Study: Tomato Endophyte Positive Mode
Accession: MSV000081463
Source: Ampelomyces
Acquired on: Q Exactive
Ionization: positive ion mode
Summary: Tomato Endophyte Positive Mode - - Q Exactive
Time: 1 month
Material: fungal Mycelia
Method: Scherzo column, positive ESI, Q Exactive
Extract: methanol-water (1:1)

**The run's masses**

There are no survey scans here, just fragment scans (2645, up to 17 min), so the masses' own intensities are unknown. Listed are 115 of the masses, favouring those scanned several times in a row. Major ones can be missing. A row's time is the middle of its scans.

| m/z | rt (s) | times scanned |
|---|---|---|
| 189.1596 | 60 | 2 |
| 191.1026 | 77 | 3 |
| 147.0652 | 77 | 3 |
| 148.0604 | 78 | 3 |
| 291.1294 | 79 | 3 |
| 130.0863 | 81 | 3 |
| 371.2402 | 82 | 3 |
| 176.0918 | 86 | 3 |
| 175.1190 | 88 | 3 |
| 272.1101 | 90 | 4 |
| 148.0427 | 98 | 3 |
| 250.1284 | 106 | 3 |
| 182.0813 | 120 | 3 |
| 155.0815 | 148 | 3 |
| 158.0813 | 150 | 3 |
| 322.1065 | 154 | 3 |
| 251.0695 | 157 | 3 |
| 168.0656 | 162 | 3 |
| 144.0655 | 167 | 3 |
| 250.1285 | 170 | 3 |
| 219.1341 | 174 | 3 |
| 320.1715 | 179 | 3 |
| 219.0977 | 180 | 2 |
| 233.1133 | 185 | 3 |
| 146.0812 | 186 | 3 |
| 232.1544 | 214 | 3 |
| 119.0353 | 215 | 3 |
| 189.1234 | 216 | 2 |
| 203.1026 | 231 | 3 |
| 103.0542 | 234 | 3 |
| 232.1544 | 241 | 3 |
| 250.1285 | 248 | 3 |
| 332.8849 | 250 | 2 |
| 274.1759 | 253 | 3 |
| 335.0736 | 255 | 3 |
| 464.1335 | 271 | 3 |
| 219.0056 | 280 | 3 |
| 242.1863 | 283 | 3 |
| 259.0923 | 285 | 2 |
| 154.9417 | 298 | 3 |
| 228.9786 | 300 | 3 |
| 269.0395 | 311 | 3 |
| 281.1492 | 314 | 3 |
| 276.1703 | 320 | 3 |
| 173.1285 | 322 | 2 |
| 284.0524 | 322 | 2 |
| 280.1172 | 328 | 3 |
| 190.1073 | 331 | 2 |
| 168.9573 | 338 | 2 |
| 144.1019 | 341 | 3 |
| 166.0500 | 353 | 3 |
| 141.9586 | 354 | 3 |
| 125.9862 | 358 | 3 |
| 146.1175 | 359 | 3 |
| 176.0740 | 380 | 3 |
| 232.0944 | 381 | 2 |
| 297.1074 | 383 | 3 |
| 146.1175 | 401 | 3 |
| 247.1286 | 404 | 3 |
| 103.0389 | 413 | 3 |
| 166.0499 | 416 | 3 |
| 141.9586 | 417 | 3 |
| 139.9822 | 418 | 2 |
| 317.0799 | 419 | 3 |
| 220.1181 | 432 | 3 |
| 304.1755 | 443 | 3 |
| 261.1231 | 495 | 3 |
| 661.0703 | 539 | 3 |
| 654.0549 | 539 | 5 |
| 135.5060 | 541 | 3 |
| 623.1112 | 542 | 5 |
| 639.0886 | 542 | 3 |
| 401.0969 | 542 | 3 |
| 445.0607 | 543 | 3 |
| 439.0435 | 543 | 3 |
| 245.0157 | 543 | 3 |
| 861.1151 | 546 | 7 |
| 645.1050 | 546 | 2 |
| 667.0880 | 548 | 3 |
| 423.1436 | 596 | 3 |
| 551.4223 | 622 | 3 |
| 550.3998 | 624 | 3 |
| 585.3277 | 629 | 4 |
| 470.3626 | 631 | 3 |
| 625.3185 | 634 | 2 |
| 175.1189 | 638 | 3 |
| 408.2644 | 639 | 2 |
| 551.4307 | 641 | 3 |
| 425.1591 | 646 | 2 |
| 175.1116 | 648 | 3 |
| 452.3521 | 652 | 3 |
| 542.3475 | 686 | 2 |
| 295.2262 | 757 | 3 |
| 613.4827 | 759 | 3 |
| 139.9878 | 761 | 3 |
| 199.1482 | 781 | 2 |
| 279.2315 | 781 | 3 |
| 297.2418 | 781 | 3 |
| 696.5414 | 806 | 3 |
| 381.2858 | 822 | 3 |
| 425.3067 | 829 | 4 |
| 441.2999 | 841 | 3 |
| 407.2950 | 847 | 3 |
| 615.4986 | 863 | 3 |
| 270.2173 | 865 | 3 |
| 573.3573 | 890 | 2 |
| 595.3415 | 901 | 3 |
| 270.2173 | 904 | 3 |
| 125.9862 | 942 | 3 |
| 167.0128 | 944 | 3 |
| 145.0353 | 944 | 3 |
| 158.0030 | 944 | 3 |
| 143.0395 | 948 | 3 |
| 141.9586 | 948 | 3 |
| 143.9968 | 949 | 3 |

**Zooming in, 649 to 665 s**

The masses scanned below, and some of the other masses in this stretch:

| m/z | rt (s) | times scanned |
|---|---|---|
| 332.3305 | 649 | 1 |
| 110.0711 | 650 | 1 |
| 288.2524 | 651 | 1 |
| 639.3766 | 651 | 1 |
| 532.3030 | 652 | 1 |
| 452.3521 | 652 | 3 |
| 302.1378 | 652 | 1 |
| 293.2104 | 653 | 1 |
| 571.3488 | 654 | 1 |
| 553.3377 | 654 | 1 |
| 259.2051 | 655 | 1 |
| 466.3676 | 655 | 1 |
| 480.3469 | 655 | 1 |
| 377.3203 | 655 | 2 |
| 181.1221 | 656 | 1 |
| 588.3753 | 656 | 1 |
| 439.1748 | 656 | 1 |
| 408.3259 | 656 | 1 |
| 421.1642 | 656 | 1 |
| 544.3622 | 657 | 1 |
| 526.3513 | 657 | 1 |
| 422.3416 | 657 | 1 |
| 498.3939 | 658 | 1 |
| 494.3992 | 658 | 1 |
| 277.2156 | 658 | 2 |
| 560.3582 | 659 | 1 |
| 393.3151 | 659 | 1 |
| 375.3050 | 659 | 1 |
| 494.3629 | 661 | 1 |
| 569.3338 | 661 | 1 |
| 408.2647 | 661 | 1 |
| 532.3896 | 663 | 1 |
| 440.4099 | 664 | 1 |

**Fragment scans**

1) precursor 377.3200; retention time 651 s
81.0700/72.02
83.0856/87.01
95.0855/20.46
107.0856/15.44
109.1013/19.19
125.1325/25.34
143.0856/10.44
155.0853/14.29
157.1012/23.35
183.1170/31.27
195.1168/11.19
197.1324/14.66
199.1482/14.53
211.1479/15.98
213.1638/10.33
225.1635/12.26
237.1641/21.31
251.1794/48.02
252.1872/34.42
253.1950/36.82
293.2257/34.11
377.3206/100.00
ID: Composition C28H41+; not identified further.
Chance of each structure: CC(C)C(C)C=CC(C)C1CCC2C3=CC=C4C=CCCC4(C)C3=CCC21C as [M+H]+, p=10% | 1alpha-hydroxyvitamin D2, C=C1C(=CC=C2CCCC3(C)C2CCC3C(C)C=CC(C)C(C)C)CC(O)CC1O as [M+H-2H2O]+, p=3% | not listed, p=87%
Peaks: 377.3206 = C28H41+ (precursor) | 293.2257 = C22H29+ loss of C6H12 | 253.1950 = C19H25+ loss of C9H16 | 252.1872 = C19H24+• | 251.1794 = C19H23+ loss of C9H18 | 237.1641 = C18H21+ loss of C10H20 | 225.1635 = C17H21+ loss of C11H20 | 213.1638 = C16H21+ loss of C12H20 | 211.1479 = C16H19+ loss of C12H22 | 199.1482 = C15H19+ loss of C13H22 | 197.1324 = C15H17+ loss of C13H24 | 195.1168 = C15H15+ loss of C13H26 | 183.1170 = C14H15+ loss of C14H26 | 157.1012 = C12H13+ | 155.0853 = C12H11+ | 143.0856 = C11H11+ | 125.1325 = C9H17+ | 109.1013 = C8H13+ | 107.0856 = C8H11+ | 95.0855 = C7H11+ | 83.0856 = C6H11+ | 81.0700 = C6H9+

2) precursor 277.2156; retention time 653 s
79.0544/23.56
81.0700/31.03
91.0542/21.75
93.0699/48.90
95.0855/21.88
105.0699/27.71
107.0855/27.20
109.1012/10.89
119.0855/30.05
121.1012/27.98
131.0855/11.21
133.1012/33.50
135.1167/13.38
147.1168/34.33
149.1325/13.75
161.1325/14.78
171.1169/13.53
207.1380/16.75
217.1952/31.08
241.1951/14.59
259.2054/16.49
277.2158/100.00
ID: Composition C18H29O2+; not identified further.
Peaks: 277.2158 = C18H29O2+ (precursor) | 259.2054 = C18H27O+ loss of H2O | 241.1951 = C18H25+ loss of 2 H2O | 217.1952 = C16H25+ loss of C2H4O2 | 207.1380 = C13H19O2+ loss of C5H10 | 161.1325 = C12H17+ loss of C6H12O2 | 149.1325 = C11H17+ loss of C7H12O2 | 147.1168 = C11H15+ loss of C7H14O2 | 135.1167 = C10H15+ loss of C8H14O2 | 133.1012 = C10H13+ loss of C8H16O2 | 131.0855 = C10H11+ loss of C8H18O2 | 121.1012 = C9H13+ loss of C9H16O2 | 119.0855 = C9H11+ loss of C9H18O2 | 109.1012 = C8H13+ loss of C10H16O2 | 107.0855 = C8H11+ loss of C10H18O2 | 105.0699 = C8H9+ loss of C10H20O2 | 95.0855 = C7H11+ loss of C11H18O2 | 93.0699 = C7H9+ loss of C11H20O2 | 91.0542 = C7H7+ loss of C11H22O2 | 81.0700 = C6H9+ loss of C12H20O2 | 79.0544 = C6H7+ loss of C12H22O2

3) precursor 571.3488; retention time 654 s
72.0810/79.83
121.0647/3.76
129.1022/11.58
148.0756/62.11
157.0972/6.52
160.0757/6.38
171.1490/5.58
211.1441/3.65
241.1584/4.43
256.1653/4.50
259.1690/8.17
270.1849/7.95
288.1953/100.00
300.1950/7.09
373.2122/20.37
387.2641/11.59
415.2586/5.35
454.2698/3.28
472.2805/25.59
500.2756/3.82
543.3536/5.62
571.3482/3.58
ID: Low-mass fragments fit 157.0972 C7H13N2O2+, 129.1022 C6H13N2O+, 72.0810 C4H10N+. Candidate ion formulas, none certain: C31H47N4O6+, score 0.24.

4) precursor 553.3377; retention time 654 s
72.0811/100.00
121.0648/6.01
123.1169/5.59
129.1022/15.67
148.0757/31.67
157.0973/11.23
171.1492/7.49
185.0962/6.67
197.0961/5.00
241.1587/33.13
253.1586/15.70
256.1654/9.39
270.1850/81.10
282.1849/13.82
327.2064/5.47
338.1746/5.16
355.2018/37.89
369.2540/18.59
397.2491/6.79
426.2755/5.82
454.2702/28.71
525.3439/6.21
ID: Low-mass fragments fit 171.1492 C9H19N2O+, 157.0973 C7H13N2O2+, 129.1022 C6H13N2O+, 123.1169 C9H15+, 121.0648 C8H9O+, 72.0811 C4H10N+. Candidate ion formulas, none certain: C31H45N4O5+, score 0.09.

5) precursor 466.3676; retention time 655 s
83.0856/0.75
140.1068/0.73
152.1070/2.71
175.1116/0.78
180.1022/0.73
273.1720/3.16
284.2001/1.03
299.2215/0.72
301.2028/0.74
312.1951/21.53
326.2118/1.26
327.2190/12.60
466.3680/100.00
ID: Candidate ion formulas, none certain: C31H48NO2+, score 0.90. Under C31H48NO2+: assigned product ions: 326.2118 C21H28NO2+, 312.1951 C20H26NO2+, 284.2001 C19H26NO+, 152.1070 C9H14NO+.

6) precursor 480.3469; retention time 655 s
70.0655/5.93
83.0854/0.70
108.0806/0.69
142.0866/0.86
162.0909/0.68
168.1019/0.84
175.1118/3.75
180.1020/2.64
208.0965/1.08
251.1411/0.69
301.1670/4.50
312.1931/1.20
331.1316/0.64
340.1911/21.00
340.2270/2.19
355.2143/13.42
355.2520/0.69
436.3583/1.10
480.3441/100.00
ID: Candidate ion formulas, none certain: C31H46NO3+, score 0.84. Top candidate: [M+H]+ of C31H45NO3. Under C31H46NO3+: peaks explained: 436.3583 C30H46NO+, 340.2270 C22H30NO2+, 340.1911 C21H26NO3+, 208.0965 C11H14NO3+, 180.1020 C10H14NO2+, 175.1118 C12H15O+, 168.1019 C9H14NO2+, 142.0866 C7H12NO2+, 70.0655 C4H8N+.

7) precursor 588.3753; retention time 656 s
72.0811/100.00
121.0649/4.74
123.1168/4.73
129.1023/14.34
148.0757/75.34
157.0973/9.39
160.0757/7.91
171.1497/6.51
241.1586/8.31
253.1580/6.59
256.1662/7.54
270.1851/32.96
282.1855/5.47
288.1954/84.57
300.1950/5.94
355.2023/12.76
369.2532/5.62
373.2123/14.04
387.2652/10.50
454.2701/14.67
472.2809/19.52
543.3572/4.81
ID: Low-mass fragments fit 171.1497 C9H19N2O+, 157.0973 C7H13N2O2+, 129.1023 C6H13N2O+, 72.0811 C4H10N+. Candidate ion formulas, none certain: C31H50N5O6+, score 0.46.

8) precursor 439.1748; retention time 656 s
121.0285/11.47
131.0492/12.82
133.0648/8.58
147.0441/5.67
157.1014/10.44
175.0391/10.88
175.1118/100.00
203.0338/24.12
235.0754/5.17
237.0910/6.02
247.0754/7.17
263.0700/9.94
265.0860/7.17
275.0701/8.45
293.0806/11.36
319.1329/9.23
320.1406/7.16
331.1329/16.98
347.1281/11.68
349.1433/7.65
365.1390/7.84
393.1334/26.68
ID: Ion C25H27O7+, likely [M+H]+ of C25H26O7; structure open.
Peaks: 393.1334 = C23H21O6+ loss of C2H6O | 365.1390 = C22H21O5+ loss of C3H6O2 | 349.1433 = C22H21O4+ loss of C3H6O3 | 347.1281 = C22H19O4+ loss of C3H8O3 | 331.1329 = C22H19O3+ loss of C3H8O4 | 319.1329 = C21H19O3+ loss of C4H8O4 | 293.0806 = C18H13O4+ loss of C7H14O3 | 275.0701 = C18H11O3+ loss of C7H16O4 | 265.0860 = C17H13O3+ loss of C8H14O4 | 263.0700 = C17H11O3+ loss of C8H16O4 | 247.0754 = C17H11O2+ loss of C8H16O5 | 237.0910 = C16H13O2+ | 235.0754 = C16H11O2+ | 203.0338 = C11H7O4+ | 175.1118 = C12H15O+ | 175.0391 = C10H7O3+ | 157.1014 = C12H13+ | 147.0441 = C9H7O2+ | 133.0648 = C9H9O+ | 131.0492 = C9H7O+ | 121.0285 = C7H5O2+

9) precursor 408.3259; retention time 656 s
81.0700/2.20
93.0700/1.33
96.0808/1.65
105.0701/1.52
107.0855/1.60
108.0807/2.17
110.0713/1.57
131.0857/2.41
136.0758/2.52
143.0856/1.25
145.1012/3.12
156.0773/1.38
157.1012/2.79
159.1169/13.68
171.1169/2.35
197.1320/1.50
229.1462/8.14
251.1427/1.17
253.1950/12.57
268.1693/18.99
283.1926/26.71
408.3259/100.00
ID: Tentative composition C28H42NO+.
Peaks: 408.3259 = C28H42NO+ (precursor) | 283.1926 = C19H25NO+• | 268.1693 = C18H22NO+ loss of C10H20 | 253.1950 = C19H25+ loss of C9H17NO | 251.1427 = C18H19O+ loss of C10H23N | 229.1462 = C15H19NO+• | 197.1320 = C15H17+ | 171.1169 = C13H15+ | 159.1169 = C12H15+ | 157.1012 = C12H13+ | 145.1012 = C11H13+ | 143.0856 = C11H11+ | 136.0758 = C8H10NO+ | 131.0857 = C10H11+ | 108.0807 = C7H10N+ | 107.0855 = C8H11+ | 105.0701 = C8H9+ | 96.0808 = C6H10N+ | 93.0700 = C7H9+ | 81.0700 = C6H9+

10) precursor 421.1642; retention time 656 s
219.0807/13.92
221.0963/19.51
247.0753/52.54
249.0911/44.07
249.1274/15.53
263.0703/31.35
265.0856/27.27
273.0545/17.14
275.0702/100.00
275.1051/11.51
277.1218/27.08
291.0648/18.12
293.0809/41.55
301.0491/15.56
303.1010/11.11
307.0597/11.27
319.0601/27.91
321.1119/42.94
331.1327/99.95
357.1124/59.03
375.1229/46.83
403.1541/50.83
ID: Level 3: related to the [M+H-H2O]+ ion of Butyrolactone I, COC(=O)C1(Cc2ccc(O)c(CC=C(C)C)c2)OC(=O)C(O)=C1c1ccc(O)cc1, with +CH2 (+14.0157 Da). That gives C25H25O6+. Treat the relationship as a lead only.
Peaks: 403.1541 = C25H23O5+ loss of H2O | 375.1229 = C23H19O5+ loss of C2H6O | 357.1124 = C23H17O4+ | 331.1327 = C22H19O3+ loss of C3H6O3 | 321.1119 = C20H17O4+ loss of C5H8O2 | 319.0601 = C19H11O5+ loss of C6H14O | 303.1010 = C20H15O3+ loss of C5H10O3 | 277.1218 = C19H17O2+ loss of C6H8O4 | 275.0702 = C18H11O3+ loss of C7H14O3 | 263.0703 = C17H11O3+ loss of C8H14O3 | 249.1274 = C18H17O+ loss of C7H8O5 | 249.0911 = C17H13O2+ loss of C8H12O4 | 247.0753 = C17H11O2+ loss of C8H14O4 | 221.0963 = C16H13O+ | 219.0807 = C16H11O+

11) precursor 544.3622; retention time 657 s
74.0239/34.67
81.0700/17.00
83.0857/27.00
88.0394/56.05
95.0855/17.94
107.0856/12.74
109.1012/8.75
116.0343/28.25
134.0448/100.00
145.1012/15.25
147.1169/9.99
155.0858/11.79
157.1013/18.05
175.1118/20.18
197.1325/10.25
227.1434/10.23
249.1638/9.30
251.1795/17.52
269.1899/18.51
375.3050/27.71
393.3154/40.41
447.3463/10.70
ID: Tentative composition C32H50NO6+.
Peaks: 447.3463 = C28H47O4+ loss of C4H3NO2 | 393.3154 = C28H41O+ loss of C4H9NO5 | 375.3050 = C28H39+ loss of C4H11NO6 | 269.1899 = C19H25O+ | 251.1795 = C19H23+ | 249.1638 = C19H21+ | 227.1434 = C16H19O+ | 197.1325 = C15H17+ | 175.1118 = C12H15O+ | 157.1013 = C12H13+ | 155.0858 = C12H11+ | 147.1169 = C11H15+ | 145.1012 = C11H13+ | 134.0448 = C4H8NO4+ | 116.0343 = C4H6NO3+ | 109.1012 = C8H13+ | 107.0856 = C8H11+ | 95.0855 = C7H11+ | 88.0394 = C3H6NO2+ | 83.0857 = C6H11+ | 81.0700 = C6H9+ | 74.0239 = C2H4NO2+

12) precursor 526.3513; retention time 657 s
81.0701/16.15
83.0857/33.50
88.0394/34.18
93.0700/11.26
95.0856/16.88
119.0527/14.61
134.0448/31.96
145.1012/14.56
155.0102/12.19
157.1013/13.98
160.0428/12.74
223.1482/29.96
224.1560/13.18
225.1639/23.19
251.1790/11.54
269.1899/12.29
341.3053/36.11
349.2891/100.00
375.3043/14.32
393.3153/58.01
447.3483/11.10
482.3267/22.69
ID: Low-mass fragments fit 157.1013 C12H13+, 145.1012 C11H13+, 95.0856 C7H11+, 93.0700 C7H9+, 88.0394 C3H6NO2+, 83.0857 C6H11+, 81.0701 C6H9+. Candidate ion formulas, none certain: C32H48NO5+, score 0.29.

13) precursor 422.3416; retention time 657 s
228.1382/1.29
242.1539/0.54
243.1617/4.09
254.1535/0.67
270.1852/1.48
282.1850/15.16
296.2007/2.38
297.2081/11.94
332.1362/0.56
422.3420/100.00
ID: Tentative composition C29H44NO+.
Chance of each structure for C29H43NO [M+H]+: 2-dec-9-enyl-6-methoxy-3-non-8-enylquinoline, C=CCCCCCCCCc1nc2ccc(OC)cc2cc1CCCCCCCC=C, p=17% | not listed, p=83%
Peaks: 422.3420 = C29H44NO+ (precursor) | 297.2081 = C20H27NO+• | 296.2007 = C20H26NO+ loss of C9H18 | 282.1850 = C19H24NO+ loss of C10H20 | 270.1852 = C18H24NO+ loss of C11H20 | 254.1535 = C17H20NO+ loss of C12H24 | 243.1617 = C16H21NO+• | 228.1382 = C15H18NO+ loss of C14H26

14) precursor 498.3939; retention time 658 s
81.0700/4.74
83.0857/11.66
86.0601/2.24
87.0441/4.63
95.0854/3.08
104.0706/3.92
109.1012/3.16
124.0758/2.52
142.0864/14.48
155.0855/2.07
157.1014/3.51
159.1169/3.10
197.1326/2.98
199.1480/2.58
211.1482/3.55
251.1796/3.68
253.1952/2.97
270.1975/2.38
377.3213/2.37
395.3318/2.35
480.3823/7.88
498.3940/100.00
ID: Tentative composition C32H52NO3+.
Peaks: 498.3940 = C32H52NO3+ (precursor) | 480.3823 = C32H50NO2+ loss of H2O | 395.3318 = C28H43O+ loss of C4H9NO2 | 377.3213 = C28H41+ loss of C4H11NO3 | 270.1975 = C19H26O+• | 253.1952 = C19H25+ | 251.1796 = C19H23+ | 211.1482 = C16H19+ | 199.1480 = C15H19+ | 197.1326 = C15H17+ | 159.1169 = C12H15+ | 157.1014 = C12H13+ | 155.0855 = C12H11+ | 142.0864 = C7H12NO2+ | 124.0758 = C7H10NO+ | 109.1012 = C8H13+ | 104.0706 = C4H10NO2+ | 95.0854 = C7H11+ | 87.0441 = C4H7O2+ | 86.0601 = C4H8NO+ | 83.0857 = C6H11+ | 81.0700 = C6H9+

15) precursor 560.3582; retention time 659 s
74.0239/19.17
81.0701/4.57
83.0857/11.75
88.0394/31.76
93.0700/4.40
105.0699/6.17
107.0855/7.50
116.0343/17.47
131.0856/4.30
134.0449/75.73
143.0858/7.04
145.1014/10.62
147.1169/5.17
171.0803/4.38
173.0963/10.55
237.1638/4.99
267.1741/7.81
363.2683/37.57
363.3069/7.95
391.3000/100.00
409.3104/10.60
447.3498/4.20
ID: Ion C32H50NO7+, likely [M+H]+ of C32H49NO7; structure open.
Peaks: 409.3104 = C28H41O2+ loss of C4H9NO5 | 391.3000 = C28H39O+ loss of C4H11NO6 | 363.2683 = C26H35O+ loss of C6H15NO6 | 267.1741 = C19H23O+ | 237.1638 = C18H21+ | 173.0963 = C12H13O+ | 171.0803 = C12H11O+ | 147.1169 = C11H15+ | 145.1014 = C11H13+ | 143.0858 = C11H11+ | 134.0449 = C4H8NO4+ | 131.0856 = C10H11+ | 116.0343 = C4H6NO3+ | 107.0855 = C8H11+ | 105.0699 = C8H9+ | 93.0700 = C7H9+ | 88.0394 = C3H6NO2+ | 83.0857 = C6H11+ | 81.0701 = C6H9+ | 74.0239 = C2H4NO2+

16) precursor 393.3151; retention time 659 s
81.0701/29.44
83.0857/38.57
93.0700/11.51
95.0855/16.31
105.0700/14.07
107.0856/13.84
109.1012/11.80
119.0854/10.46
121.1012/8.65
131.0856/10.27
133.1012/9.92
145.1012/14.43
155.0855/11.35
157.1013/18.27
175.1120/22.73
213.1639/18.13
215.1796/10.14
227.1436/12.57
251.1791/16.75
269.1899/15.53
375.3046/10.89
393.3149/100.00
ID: Composition C28H41O+; not identified further.
Peaks: 393.3149 = C28H41O+ (precursor) | 375.3046 = C28H39+ loss of H2O | 269.1899 = C19H25O+ loss of C9H16 | 251.1791 = C19H23+ loss of C9H18O | 227.1436 = C16H19O+ loss of C12H22 | 215.1796 = C16H23+ loss of C12H18O | 213.1639 = C16H21+ loss of C12H20O | 175.1120 = C12H15O+ | 157.1013 = C12H13+ | 155.0855 = C12H11+ | 145.1012 = C11H13+ | 133.1012 = C10H13+ | 131.0856 = C10H11+ | 121.1012 = C9H13+ | 119.0854 = C9H11+ | 109.1012 = C8H13+ | 107.0856 = C8H11+ | 105.0700 = C8H9+ | 95.0855 = C7H11+ | 93.0700 = C7H9+ | 83.0857 = C6H11+ | 81.0701 = C6H9+

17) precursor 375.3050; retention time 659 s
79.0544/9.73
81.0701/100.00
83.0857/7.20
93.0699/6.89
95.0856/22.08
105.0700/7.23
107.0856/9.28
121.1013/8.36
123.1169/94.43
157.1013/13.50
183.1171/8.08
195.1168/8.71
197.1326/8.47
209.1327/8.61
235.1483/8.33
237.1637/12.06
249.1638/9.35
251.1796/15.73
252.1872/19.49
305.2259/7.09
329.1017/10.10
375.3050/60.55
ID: Tentative composition C28H39+.
Peaks: 375.3050 = C28H39+ (precursor) | 305.2259 = C23H29+ loss of C5H10 | 252.1872 = C19H24+• | 251.1796 = C19H23+ loss of C9H16 | 249.1638 = C19H21+ loss of C9H18 | 237.1637 = C18H21+ loss of C10H18 | 235.1483 = C18H19+ loss of C10H20 | 209.1327 = C16H17+ loss of C12H22 | 197.1326 = C15H17+ loss of C13H22 | 195.1168 = C15H15+ loss of C13H24 | 183.1171 = C14H15+ loss of C14H24 | 157.1013 = C12H13+ | 123.1169 = C9H15+ | 121.1013 = C9H13+ | 107.0856 = C8H11+ | 105.0700 = C8H9+ | 95.0856 = C7H11+ | 93.0699 = C7H9+ | 83.0857 = C6H11+ | 81.0701 = C6H9+ | 79.0544 = C6H7+

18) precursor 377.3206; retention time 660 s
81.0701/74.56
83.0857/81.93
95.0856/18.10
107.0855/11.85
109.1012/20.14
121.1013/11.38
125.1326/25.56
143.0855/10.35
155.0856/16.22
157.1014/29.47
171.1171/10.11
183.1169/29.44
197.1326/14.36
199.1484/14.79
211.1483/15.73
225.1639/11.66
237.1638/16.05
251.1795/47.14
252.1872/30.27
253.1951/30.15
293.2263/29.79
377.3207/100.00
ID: Composition C28H41+; not identified further.
Chance of each structure: CC(C)C(C)C=CC(C)C1CCC2C3=CC=C4C=CCCC4(C)C3=CCC21C as [M+H]+, p=10% | 1alpha-hydroxyvitamin D2, C=C1C(=CC=C2CCCC3(C)C2CCC3C(C)C=CC(C)C(C)C)CC(O)CC1O as [M+H-2H2O]+, p=3% | not listed, p=87%
Peaks: 377.3207 = C28H41+ (precursor) | 293.2263 = C22H29+ loss of C6H12 | 253.1951 = C19H25+ loss of C9H16 | 252.1872 = C19H24+• | 251.1795 = C19H23+ loss of C9H18 | 237.1638 = C18H21+ loss of C10H20 | 225.1639 = C17H21+ loss of C11H20 | 211.1483 = C16H19+ loss of C12H22 | 199.1484 = C15H19+ loss of C13H22 | 197.1326 = C15H17+ loss of C13H24 | 183.1169 = C14H15+ loss of C14H26 | 171.1171 = C13H15+ | 157.1014 = C12H13+ | 155.0856 = C12H11+ | 143.0855 = C11H11+ | 125.1326 = C9H17+ | 121.1013 = C9H13+ | 109.1012 = C8H13+ | 107.0855 = C8H11+ | 95.0856 = C7H11+ | 83.0857 = C6H11+ | 81.0701 = C6H9+

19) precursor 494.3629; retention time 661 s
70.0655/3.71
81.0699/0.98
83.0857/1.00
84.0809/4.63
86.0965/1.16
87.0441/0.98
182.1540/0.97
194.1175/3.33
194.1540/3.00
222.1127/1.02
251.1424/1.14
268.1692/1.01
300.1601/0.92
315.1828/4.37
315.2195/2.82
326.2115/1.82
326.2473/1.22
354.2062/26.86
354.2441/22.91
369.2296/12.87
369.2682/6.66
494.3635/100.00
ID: Tentative composition C32H48NO3+. This ion alone may not settle the call.
Peaks: 494.3635 = C32H48NO3+ (precursor) | 369.2682 = C24H35NO2+• | 369.2296 = C23H31NO3+• | 354.2441 = C23H32NO2+ loss of C9H16O | 354.2062 = C22H28NO3+ loss of C10H20 | 326.2473 = C22H32NO+ loss of C10H16O2 | 326.2115 = C21H28NO2+ loss of C11H20O | 315.2195 = C20H29NO2+• | 315.1828 = C19H25NO3+• | 251.1424 = C18H19O+ | 194.1540 = C12H20NO+ | 194.1175 = C11H16NO2+ | 86.0965 = C5H12N+ | 84.0809 = C5H10N+ | 70.0655 = C4H8N+

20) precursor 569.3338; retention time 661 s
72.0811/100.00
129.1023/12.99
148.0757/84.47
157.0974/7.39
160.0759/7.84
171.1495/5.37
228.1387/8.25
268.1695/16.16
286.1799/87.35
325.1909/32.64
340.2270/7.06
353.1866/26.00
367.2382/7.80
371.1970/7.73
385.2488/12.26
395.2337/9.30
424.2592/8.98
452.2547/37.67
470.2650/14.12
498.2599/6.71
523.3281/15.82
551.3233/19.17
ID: Ion C31H45N4O6+, likely [M+H]+ of C31H44N4O6; structure open.
Peaks: 551.3233 = C31H43N4O5+ loss of H2O | 523.3281 = C30H43N4O4+ loss of CH2O2 | 498.2599 = C27H36N3O6+ loss of C4H9N | 470.2650 = C26H36N3O5+ loss of C5H9NO | 452.2547 = C26H34N3O4+ loss of C5H11NO2 | 424.2592 = C25H34N3O3+ loss of C6H11NO3 | 395.2337 = C24H31N2O3+ loss of C7H14N2O3 | 385.2488 = C23H33N2O3+ loss of C8H12N2O3 | 371.1970 = C21H27N2O4+ loss of C10H18N2O2 | 367.2382 = C23H31N2O2+ | 353.1866 = C21H25N2O3+ | 340.2270 = C22H30NO2+ | 325.1909 = C20H25N2O2+ | 286.1799 = C18H24NO2+ | 268.1695 = C18H22NO+ | 228.1387 = C15H18NO+ | 171.1495 = C9H19N2O+ | 160.0759 = C10H10NO+ | 157.0974 = C7H13N2O2+ | 148.0757 = C9H10NO+ | 129.1023 = C6H13N2O+ | 72.0811 = C4H10N+

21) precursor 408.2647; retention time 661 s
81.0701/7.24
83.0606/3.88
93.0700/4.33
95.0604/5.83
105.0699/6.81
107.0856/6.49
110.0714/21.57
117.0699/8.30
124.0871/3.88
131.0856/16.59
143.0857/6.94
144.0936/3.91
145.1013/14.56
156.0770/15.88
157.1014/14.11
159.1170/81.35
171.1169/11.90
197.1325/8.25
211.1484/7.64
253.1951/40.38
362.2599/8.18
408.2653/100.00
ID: Level 4: C25H33N3O2 | [M+H]+.
Peaks: 408.2653 = C25H34N3O2+ (precursor) | 362.2599 = C24H32N3+ loss of CH2O2 | 253.1951 = C19H25+ loss of C6H9N3O2 | 211.1484 = C16H19+ loss of C9H15N3O2 | 197.1325 = C15H17+ | 171.1169 = C13H15+ | 159.1170 = C12H15+ | 157.1014 = C12H13+ | 156.0770 = C6H10N3O2+ | 145.1013 = C11H13+ | 143.0857 = C11H11+ | 131.0856 = C10H11+ | 124.0871 = C6H10N3+ | 117.0699 = C9H9+ | 110.0714 = C5H8N3+ | 107.0856 = C8H11+ | 105.0699 = C8H9+ | 95.0604 = C5H7N2+ | 93.0700 = C7H9+ | 83.0606 = C4H7N2+ | 81.0701 = C6H9+

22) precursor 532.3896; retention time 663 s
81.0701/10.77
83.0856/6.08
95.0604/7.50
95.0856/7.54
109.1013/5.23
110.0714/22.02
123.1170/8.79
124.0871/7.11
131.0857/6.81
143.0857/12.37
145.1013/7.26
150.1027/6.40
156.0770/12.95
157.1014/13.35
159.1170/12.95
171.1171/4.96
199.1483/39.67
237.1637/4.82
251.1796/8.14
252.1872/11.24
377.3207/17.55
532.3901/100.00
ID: Low-mass fragments fit 171.1171 C13H15+, 159.1170 C12H15+, 157.1014 C12H13+, 150.1027 C8H12N3+, 145.1013 C11H13+, 143.0857 C11H11+, 131.0857 C10H11+, 124.0871 C6H10N3+, 123.1170 C9H15+, 110.0714 C5H8N3+, 109.1013 C8H13+, 95.0856 C7H11+, 95.0604 C5H7N2+, 83.0856 C6H11+, 81.0701 C6H9+. Candidate ion formulas, none certain: C34H50N3O2+, score 0.28.

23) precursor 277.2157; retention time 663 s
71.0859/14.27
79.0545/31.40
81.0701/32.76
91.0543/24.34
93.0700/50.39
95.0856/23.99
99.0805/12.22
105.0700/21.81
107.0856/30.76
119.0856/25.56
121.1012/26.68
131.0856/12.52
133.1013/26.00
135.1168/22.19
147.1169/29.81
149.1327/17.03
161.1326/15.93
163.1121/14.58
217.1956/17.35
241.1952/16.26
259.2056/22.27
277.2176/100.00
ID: Composition C18H29O2+; not identified further.
Peaks: 277.2176 = C18H29O2+ (precursor) | 259.2056 = C18H27O+ loss of H2O | 241.1952 = C18H25+ loss of 2 H2O | 217.1956 = C16H25+ loss of C2H4O2 | 163.1121 = C11H15O+ loss of C7H14O | 161.1326 = C12H17+ loss of C6H12O2 | 149.1327 = C11H17+ loss of C7H12O2 | 147.1169 = C11H15+ loss of C7H14O2 | 135.1168 = C10H15+ loss of C8H14O2 | 133.1013 = C10H13+ loss of C8H16O2 | 131.0856 = C10H11+ loss of C8H18O2 | 121.1012 = C9H13+ loss of C9H16O2 | 119.0856 = C9H11+ loss of C9H18O2 | 107.0856 = C8H11+ loss of C10H18O2 | 105.0700 = C8H9+ loss of C10H20O2 | 99.0805 = C6H11O+ loss of C12H18O | 95.0856 = C7H11+ loss of C11H18O2 | 93.0700 = C7H9+ loss of C11H20O2 | 91.0543 = C7H7+ loss of C11H22O2 | 81.0701 = C6H9+ loss of C12H20O2 | 79.0545 = C6H7+ loss of C12H22O2 | 71.0859 = C5H11+

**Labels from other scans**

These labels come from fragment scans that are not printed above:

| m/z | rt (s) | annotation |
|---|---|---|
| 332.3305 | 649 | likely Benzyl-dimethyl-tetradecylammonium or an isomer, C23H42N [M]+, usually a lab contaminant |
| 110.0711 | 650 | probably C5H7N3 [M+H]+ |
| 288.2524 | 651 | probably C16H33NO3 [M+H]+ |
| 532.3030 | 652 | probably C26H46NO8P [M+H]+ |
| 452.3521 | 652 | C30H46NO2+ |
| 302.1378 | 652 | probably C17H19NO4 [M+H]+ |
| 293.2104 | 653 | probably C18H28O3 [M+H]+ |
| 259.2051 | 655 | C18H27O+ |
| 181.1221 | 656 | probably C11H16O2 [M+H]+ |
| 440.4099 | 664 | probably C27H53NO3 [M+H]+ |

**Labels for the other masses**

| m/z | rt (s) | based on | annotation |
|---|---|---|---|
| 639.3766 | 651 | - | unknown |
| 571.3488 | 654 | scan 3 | unknown |
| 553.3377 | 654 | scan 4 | unknown |
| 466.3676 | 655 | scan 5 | unknown |
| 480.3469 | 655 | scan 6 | unknown |
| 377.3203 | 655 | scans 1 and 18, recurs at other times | C28H41+ (perhaps background, or a peak's tail) |
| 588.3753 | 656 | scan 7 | unknown |
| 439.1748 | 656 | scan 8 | probably C25H26O7 [M+H]+ |
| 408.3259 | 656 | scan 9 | tentatively C28H42NO+ |
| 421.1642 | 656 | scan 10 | C25H25O6+ |
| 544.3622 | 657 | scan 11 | tentatively C32H50NO6+ |
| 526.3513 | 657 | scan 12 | unknown |
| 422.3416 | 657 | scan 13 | tentatively C29H44NO+ |
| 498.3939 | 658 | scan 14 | tentatively C32H52NO3+ |
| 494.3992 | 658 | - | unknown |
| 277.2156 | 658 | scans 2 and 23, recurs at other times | C18H29O2+ (perhaps background, or a peak's tail) |
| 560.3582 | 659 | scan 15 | probably C32H49NO7 [M+H]+ |
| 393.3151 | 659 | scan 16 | C28H41O+ |
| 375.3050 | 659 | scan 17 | tentatively C28H39+ |
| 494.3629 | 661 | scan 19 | tentatively C32H48NO3+ |
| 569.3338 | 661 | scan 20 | probably C31H44N4O6 [M+H]+ |
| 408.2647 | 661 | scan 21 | probably C25H33N3O2 [M+H]+ |
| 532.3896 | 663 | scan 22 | unknown |